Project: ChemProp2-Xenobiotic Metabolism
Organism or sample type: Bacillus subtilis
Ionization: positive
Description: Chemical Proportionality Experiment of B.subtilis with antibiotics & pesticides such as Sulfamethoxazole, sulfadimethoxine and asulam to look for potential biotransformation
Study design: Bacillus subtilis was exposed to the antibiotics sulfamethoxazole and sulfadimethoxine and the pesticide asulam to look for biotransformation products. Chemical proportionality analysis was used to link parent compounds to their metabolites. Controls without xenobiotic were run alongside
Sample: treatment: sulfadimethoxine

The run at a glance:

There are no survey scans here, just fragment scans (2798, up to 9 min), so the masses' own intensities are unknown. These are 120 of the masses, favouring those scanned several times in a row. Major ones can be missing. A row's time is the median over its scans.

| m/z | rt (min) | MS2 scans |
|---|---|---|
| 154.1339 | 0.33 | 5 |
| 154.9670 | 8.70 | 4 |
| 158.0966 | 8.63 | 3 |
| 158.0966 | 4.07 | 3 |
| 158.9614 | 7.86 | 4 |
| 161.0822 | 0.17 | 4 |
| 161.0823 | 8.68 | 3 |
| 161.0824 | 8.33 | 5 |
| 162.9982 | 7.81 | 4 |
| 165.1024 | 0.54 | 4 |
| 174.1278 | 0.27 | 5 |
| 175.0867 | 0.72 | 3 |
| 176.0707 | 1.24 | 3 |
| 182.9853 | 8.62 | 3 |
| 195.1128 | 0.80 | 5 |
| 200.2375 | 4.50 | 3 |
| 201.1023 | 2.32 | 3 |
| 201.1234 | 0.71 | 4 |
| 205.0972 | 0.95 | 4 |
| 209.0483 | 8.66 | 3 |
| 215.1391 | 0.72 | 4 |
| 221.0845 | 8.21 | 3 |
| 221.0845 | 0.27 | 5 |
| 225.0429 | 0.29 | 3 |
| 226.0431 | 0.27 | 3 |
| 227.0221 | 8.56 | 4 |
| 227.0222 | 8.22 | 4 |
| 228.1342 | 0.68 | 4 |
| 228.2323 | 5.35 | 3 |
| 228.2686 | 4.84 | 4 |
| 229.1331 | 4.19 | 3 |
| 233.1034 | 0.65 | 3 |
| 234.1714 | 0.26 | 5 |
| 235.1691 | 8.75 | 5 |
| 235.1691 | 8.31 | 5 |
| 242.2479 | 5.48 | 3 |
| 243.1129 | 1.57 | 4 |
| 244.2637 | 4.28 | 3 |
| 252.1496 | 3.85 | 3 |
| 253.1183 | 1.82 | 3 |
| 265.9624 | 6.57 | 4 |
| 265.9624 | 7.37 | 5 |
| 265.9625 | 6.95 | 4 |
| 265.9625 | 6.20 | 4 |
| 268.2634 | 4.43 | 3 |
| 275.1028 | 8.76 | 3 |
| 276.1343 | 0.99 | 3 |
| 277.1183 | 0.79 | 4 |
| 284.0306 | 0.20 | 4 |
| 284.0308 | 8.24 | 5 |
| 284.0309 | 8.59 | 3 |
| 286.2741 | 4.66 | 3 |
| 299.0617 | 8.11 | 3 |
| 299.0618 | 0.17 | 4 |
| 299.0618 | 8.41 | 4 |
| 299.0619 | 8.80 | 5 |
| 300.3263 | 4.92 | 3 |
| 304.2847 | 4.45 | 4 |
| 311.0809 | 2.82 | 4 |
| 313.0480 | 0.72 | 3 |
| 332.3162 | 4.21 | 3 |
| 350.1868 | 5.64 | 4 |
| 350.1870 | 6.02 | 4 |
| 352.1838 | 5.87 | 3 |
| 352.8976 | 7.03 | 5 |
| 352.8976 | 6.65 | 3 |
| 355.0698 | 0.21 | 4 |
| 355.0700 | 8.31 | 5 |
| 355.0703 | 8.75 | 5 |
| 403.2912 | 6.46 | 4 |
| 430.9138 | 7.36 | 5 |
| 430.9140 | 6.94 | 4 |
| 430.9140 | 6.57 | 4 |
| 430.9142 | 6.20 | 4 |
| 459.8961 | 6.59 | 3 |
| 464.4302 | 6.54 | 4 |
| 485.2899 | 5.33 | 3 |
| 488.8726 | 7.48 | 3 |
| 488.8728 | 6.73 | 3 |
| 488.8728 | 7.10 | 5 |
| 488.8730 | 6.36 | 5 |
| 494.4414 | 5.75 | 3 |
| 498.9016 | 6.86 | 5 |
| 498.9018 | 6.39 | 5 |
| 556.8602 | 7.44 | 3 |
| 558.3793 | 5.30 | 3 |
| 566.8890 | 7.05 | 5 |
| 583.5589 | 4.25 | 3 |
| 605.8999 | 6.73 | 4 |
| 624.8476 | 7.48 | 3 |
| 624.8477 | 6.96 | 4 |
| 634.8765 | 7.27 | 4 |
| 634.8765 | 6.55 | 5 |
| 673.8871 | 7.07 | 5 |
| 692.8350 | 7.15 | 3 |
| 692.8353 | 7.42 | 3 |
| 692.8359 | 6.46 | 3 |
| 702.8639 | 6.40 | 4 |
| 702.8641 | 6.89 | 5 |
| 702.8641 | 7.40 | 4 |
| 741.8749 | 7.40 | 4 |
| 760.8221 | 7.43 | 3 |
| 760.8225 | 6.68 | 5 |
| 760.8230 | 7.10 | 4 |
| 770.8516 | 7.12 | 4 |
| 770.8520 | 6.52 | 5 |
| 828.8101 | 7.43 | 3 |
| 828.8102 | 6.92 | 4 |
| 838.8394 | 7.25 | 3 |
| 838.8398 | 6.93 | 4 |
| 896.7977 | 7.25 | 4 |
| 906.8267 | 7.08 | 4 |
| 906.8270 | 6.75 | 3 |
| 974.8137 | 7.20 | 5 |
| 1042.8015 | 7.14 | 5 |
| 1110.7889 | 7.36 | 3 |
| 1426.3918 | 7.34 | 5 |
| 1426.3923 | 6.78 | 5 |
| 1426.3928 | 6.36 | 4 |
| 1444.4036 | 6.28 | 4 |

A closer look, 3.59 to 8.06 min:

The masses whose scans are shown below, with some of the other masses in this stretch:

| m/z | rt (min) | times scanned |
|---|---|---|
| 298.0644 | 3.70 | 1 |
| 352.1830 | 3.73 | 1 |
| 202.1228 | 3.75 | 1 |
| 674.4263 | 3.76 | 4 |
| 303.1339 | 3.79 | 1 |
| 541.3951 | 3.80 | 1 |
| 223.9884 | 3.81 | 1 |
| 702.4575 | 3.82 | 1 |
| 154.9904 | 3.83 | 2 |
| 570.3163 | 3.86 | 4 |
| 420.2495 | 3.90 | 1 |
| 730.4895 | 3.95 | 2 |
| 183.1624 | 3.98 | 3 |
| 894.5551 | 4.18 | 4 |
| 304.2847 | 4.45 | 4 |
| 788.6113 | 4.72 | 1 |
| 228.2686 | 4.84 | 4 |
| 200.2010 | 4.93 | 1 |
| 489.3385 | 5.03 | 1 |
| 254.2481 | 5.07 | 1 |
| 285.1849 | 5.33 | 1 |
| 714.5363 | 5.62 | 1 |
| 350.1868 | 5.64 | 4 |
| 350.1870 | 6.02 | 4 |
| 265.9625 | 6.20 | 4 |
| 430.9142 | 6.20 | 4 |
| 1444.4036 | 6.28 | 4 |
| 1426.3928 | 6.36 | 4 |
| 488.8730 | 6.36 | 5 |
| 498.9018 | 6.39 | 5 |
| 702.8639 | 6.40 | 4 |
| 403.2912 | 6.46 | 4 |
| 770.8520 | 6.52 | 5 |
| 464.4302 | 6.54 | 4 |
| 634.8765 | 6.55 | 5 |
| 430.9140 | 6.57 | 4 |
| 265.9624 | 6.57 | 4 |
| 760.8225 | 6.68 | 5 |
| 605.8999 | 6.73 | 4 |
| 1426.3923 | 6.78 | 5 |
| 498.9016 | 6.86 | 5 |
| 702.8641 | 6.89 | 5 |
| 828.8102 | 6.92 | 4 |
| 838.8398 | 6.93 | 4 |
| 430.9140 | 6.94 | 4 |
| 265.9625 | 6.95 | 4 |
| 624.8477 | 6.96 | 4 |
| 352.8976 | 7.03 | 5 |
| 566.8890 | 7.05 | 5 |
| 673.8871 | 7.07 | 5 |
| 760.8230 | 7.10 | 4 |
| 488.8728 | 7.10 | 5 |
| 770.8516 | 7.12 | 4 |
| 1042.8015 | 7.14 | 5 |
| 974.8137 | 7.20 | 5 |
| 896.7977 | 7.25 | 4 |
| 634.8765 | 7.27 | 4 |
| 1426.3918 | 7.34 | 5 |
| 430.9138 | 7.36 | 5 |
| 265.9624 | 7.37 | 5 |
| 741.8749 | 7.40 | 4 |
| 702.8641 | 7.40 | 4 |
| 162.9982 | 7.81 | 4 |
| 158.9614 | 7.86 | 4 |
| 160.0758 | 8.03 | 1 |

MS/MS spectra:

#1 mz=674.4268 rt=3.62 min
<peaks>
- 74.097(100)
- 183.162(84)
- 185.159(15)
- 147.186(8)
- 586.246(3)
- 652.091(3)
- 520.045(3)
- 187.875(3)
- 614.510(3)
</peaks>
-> Fragments with one fitting formula: 74.097 C4H12N+. Formula candidates: C38H60NO9+, score 0.38. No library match.

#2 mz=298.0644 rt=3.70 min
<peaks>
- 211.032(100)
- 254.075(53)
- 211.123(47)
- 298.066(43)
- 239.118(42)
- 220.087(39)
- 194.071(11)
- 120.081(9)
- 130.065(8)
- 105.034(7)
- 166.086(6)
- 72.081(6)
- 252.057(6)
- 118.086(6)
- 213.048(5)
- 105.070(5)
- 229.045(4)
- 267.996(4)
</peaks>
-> Ion formula probably C15H12N3O2S+.
Peak formulas, by exact mass:
298.066 C15H12N3O2S+ (precursor)
254.075 C14H12N3S+
220.087 C14H10N3+
213.048 C12H9N2S+
211.032 C12H7N2S+
194.071 C12H8N3+
130.065 C9H8N+
105.034 C7H5O+

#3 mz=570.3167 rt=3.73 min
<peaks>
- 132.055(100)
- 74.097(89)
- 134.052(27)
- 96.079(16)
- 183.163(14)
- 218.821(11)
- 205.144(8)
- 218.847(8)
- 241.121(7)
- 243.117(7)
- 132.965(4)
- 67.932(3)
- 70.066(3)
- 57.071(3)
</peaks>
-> Formula candidates: C27H50NNaO8P+, score 0.81. The first would be C27H50NO8P as [M+Na]+. Under C27H50NNaO8P+: fragment formulas: 243.117 C19H15+, 205.144 C10H21O4+, 96.079 C4H11NNa+, 74.097 C4H12N+. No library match.

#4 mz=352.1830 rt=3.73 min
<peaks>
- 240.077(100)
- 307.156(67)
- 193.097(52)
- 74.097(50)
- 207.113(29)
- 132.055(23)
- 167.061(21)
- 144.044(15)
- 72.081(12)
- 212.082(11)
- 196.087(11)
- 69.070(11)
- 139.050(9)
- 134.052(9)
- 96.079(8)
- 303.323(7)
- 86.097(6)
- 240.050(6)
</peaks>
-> Fragments with one fitting formula: 86.097 C5H12N+, 74.097 C4H12N+, 69.070 C5H9+. Formula: undetermined. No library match.

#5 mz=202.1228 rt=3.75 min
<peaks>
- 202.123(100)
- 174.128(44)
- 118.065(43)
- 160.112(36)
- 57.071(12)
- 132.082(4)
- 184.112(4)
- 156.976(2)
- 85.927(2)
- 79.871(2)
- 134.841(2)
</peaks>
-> Likely formula C13H15NO ([M+H]+, ion C13H16NO+).
Peak formulas, by exact mass:
202.123 C13H16NO+ (precursor)
184.112 C13H14N+
174.128 C12H16N+
160.112 C11H14N+
132.082 C9H10N+
118.065 C8H8N+
57.071 C4H9+

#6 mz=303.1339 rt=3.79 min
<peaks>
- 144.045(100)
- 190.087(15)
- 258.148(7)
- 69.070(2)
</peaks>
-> Likely formula C16H18N2O4 ([M+H]+, ion C16H19N2O4+).
Candidates for C16H18N2O4 [M+H]+, with the chance of each:
0.13 2-[1H-indole-6-carbonyl(oxan-4-yl)amino]acetic acid, O=C(O)CN(C(=O)c1ccc2cc[nH]c2c1)C1CCOCC1
0.04 2-[1H-indole-2-carbonyl(oxan-4-yl)amino]acetic acid, O=C(O)CN(C(=O)c1cc2ccccc2[nH]1)C1CCOCC1
0.83 other
Peak formulas, by exact mass:
190.087 C11H12NO2+
144.045 C9H6NO+

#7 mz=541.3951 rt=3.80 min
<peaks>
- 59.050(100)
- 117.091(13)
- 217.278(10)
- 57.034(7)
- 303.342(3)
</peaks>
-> Likely PPG (9), CC(O)COC(C)COC(C)COC(C)COC(C)COC(C)COC(C)COC(C)COC(C)CO (C27H56O10, [M+H]+). Class: Organooxygen compounds.
Candidates for C27H56O10 [M+H]+, with the chance of each:
0.71 PPG (9), CC(O)COC(C)COC(C)COC(C)COC(C)COC(C)COC(C)COC(C)COC(C)CO
0.29 other
Peak formulas, by exact mass:
117.091 C6H13O2+
59.050 C3H7O+
57.034 C3H5O+

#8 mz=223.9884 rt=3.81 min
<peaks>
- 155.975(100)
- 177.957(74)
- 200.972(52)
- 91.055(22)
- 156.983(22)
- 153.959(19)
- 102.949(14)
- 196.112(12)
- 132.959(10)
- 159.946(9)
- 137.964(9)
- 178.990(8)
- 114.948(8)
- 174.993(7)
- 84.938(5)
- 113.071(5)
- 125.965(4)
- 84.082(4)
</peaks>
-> Likely inorganic or metal-containing ion.

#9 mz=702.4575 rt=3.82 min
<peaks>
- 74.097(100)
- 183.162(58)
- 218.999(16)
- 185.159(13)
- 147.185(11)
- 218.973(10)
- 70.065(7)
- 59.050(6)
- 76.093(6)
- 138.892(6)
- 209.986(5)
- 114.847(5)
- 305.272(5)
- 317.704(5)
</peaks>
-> Fragments with one fitting formula: 74.097 C4H12N+, 70.065 C4H8N+. Formula: undetermined. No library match.

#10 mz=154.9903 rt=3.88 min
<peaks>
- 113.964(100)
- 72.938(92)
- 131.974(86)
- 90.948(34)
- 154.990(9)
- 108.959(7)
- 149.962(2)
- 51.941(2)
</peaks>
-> Likely inorganic or metal-containing ion.

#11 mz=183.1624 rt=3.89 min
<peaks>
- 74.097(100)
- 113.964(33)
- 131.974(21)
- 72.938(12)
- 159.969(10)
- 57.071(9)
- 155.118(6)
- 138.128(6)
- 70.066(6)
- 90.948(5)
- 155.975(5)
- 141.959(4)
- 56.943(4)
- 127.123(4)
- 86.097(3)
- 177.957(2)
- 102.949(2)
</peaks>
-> Fragments with one fitting formula: 138.128 C9H16N+. Formula: undetermined. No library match.

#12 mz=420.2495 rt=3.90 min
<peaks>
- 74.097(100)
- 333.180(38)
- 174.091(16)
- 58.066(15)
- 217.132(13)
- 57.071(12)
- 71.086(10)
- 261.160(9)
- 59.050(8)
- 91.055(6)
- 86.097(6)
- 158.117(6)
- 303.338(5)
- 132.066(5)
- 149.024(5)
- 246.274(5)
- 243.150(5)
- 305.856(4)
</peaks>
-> Fragments with one fitting formula: 132.066 C5H10NO3+, 91.055 C7H7+, 86.097 C5H12N+, 74.097 C4H12N+, 59.050 C3H7O+. Formula candidates: C18H40NNaO6P+, score 0.14. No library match.

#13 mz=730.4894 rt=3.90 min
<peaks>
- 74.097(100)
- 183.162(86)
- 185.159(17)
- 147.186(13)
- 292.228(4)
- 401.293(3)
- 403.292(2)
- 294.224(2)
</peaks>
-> Formula candidates: C42H68NO9+, score 0.51. The first would be C42H67NO9 as [M+H]+. Under C42H68NO9+: fragments: 292.228 C18H30NO2+, 74.097 C4H12N+. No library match.

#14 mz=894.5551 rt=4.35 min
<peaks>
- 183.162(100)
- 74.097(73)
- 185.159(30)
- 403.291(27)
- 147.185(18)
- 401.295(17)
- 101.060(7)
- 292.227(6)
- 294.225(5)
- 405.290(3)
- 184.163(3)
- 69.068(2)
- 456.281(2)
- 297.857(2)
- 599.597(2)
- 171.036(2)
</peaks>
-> Fragments with one fitting formula: 101.060 C5H9O2+, 74.097 C4H12N+. Formula: undetermined. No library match.

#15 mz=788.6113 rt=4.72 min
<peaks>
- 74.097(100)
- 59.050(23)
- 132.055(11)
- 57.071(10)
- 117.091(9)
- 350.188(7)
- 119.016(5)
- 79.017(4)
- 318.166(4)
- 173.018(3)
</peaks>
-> Fragments with one fitting formula: 132.055 C7H6N3+, 117.091 C6H13O2+. Formula: undetermined. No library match.

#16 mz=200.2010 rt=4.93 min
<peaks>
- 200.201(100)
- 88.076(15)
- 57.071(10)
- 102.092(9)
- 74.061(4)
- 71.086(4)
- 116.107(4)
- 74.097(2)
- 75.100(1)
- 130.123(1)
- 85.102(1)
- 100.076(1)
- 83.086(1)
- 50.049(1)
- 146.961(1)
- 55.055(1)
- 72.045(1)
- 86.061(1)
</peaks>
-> Likely Dodecanamide, CCCCCCCCCCCC(N)=O or a close isomer (C12H25NO, [M+H]+). Class: Fatty Acyls.
Peak formulas, by exact mass:
200.201 C12H26NO+ (precursor)
130.123 C7H16NO+
116.107 C6H14NO+
102.092 C5H12NO+
100.076 C5H10NO+
88.076 C4H10NO+
86.061 C4H8NO+
85.102 C6H13+
83.086 C6H11+
74.097 C4H12N+
74.061 C3H8NO+
72.045 C3H6NO+
71.086 C5H11+
57.071 C4H9+
55.055 C4H7+

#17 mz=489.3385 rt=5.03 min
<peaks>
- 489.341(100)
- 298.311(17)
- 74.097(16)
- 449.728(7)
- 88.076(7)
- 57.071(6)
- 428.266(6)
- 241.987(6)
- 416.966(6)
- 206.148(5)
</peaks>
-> Ion formula probably C24H50NaO8+. Another ion of the same compound would help confirm this.

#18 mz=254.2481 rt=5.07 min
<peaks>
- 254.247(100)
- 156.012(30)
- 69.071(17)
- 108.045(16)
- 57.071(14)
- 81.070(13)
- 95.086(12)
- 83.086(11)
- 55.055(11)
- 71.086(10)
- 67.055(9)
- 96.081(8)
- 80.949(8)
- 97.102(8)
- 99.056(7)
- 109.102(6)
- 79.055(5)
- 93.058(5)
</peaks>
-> The ion is C16H32NO+.
Peak formulas, by exact mass:
254.247 C16H32NO+ (precursor)
109.102 C8H13+
97.102 C7H13+
96.081 C6H10N+
95.086 C7H11+
83.086 C6H11+
81.070 C6H9+
79.055 C6H7+
71.086 C5H11+
69.071 C5H9+
67.055 C5H7+
57.071 C4H9+
55.055 C4H7+

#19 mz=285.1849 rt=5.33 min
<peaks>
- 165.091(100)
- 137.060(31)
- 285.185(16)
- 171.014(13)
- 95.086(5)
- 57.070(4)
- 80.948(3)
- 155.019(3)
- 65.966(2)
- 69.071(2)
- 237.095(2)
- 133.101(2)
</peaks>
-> Ion formula probably C19H25O2+.
Peak formulas, by exact mass:
285.185 C19H25O2+ (precursor)
165.091 C10H13O2+
137.060 C8H9O2+
95.086 C7H11+

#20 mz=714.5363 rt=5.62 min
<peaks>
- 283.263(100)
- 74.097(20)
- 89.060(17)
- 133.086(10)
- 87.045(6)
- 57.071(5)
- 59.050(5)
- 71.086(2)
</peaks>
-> [M+NH4]+ of C36H72O12; a weak lead is CCCCCCCCCCCCCCCC(=O)OCCOCCOCCOCCOCCOCCOCCOCCOCCOCCO or something close to it.
Peak formulas, by exact mass:
283.263 C18H35O2+
133.086 C6H13O3+
89.060 C4H9O2+
87.045 C4H7O2+
59.050 C3H7O+
57.071 C4H9+

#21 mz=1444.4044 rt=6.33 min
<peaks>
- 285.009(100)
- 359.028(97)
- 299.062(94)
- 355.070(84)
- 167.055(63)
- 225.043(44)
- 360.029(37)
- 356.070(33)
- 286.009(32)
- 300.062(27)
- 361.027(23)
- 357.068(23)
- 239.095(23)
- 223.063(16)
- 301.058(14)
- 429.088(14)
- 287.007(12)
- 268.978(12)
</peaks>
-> Likely siloxane background ion.

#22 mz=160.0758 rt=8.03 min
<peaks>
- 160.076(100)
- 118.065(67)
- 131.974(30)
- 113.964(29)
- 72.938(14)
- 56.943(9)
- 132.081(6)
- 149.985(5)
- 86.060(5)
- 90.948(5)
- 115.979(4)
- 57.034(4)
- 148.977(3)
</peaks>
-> Likely formula C10H9NO ([M+H]+, ion C10H10NO+).

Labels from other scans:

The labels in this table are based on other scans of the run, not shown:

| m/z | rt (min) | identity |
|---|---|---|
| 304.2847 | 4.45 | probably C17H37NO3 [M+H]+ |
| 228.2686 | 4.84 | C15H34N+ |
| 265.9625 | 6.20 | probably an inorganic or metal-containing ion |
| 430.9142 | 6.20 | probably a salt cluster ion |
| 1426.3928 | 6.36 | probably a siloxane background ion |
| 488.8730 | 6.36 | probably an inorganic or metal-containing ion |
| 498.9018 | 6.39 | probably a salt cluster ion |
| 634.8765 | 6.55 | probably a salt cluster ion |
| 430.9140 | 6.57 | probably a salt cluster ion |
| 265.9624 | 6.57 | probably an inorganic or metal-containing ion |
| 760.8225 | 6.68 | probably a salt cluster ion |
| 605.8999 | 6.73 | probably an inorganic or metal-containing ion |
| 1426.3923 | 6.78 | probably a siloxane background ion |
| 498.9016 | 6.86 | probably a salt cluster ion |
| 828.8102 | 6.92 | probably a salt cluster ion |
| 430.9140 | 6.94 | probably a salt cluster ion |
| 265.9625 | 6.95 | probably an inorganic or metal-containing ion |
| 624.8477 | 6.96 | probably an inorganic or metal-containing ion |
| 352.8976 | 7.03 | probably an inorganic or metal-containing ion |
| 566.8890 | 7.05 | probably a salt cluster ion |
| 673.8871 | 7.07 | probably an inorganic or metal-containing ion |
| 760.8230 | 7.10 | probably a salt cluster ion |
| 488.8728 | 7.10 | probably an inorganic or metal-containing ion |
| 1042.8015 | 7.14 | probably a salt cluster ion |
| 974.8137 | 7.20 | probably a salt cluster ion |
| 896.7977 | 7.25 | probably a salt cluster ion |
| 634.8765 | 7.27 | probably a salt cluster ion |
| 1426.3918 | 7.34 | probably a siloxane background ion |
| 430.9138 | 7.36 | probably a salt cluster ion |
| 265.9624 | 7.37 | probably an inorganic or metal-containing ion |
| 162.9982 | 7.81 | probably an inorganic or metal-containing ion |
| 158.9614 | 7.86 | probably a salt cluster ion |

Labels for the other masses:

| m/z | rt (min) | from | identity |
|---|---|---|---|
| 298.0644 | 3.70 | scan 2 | tentatively C15H12N3O2S+ |
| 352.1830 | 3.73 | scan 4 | unlabelled |
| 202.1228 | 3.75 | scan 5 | probably C13H15NO [M+H]+ |
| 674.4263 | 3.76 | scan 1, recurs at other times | unlabelled (perhaps background, or a peak's tail) |
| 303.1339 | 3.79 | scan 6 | probably C16H18N2O4 [M+H]+ |
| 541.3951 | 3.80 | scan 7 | likely PPG (9), C27H56O10 [M+H]+, usually a lab contaminant |
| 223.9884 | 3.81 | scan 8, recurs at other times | probably an inorganic or metal-containing ion (perhaps background, or a peak's tail) |
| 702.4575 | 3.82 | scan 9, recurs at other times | unlabelled (perhaps background, or a peak's tail) |
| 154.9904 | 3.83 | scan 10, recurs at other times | probably an inorganic or metal-containing ion (perhaps background, or a peak's tail) |
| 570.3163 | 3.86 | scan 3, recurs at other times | unlabelled (perhaps background, or a peak's tail) |
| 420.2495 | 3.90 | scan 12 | unlabelled |
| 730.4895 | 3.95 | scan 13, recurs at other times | unlabelled (perhaps background, or a peak's tail) |
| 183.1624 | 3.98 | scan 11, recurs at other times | unlabelled (perhaps background, or a peak's tail) |
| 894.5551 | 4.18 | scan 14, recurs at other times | unlabelled (perhaps background, or a peak's tail) |
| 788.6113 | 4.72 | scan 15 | unlabelled |
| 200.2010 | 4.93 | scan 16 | likely Dodecanamide or an isomer, C12H25NO [M+H]+, usually a lab contaminant |
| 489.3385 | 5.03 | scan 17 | tentatively C24H50NaO8+ |
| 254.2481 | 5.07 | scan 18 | C16H32NO+ |
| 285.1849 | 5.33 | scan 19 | tentatively C19H25O2+ |
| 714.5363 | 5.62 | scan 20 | tentatively CCCCCCCCCCCCCCCC(=O)OCCOCCOCCOCCOCCOCCOCCOCCOCCOCCO or an isomer, C36H72O12 [M+NH4]+, usually a lab contaminant |
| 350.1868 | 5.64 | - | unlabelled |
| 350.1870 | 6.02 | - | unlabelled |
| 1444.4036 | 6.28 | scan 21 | probably a siloxane background ion |
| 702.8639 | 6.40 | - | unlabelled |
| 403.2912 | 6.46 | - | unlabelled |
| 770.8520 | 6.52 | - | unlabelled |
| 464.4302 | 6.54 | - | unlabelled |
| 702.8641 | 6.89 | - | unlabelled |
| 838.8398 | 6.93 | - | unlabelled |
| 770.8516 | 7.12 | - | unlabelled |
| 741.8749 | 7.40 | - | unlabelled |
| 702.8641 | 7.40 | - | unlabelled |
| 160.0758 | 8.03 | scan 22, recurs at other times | probably C10H9NO [M+H]+ (perhaps background, or a peak's tail) |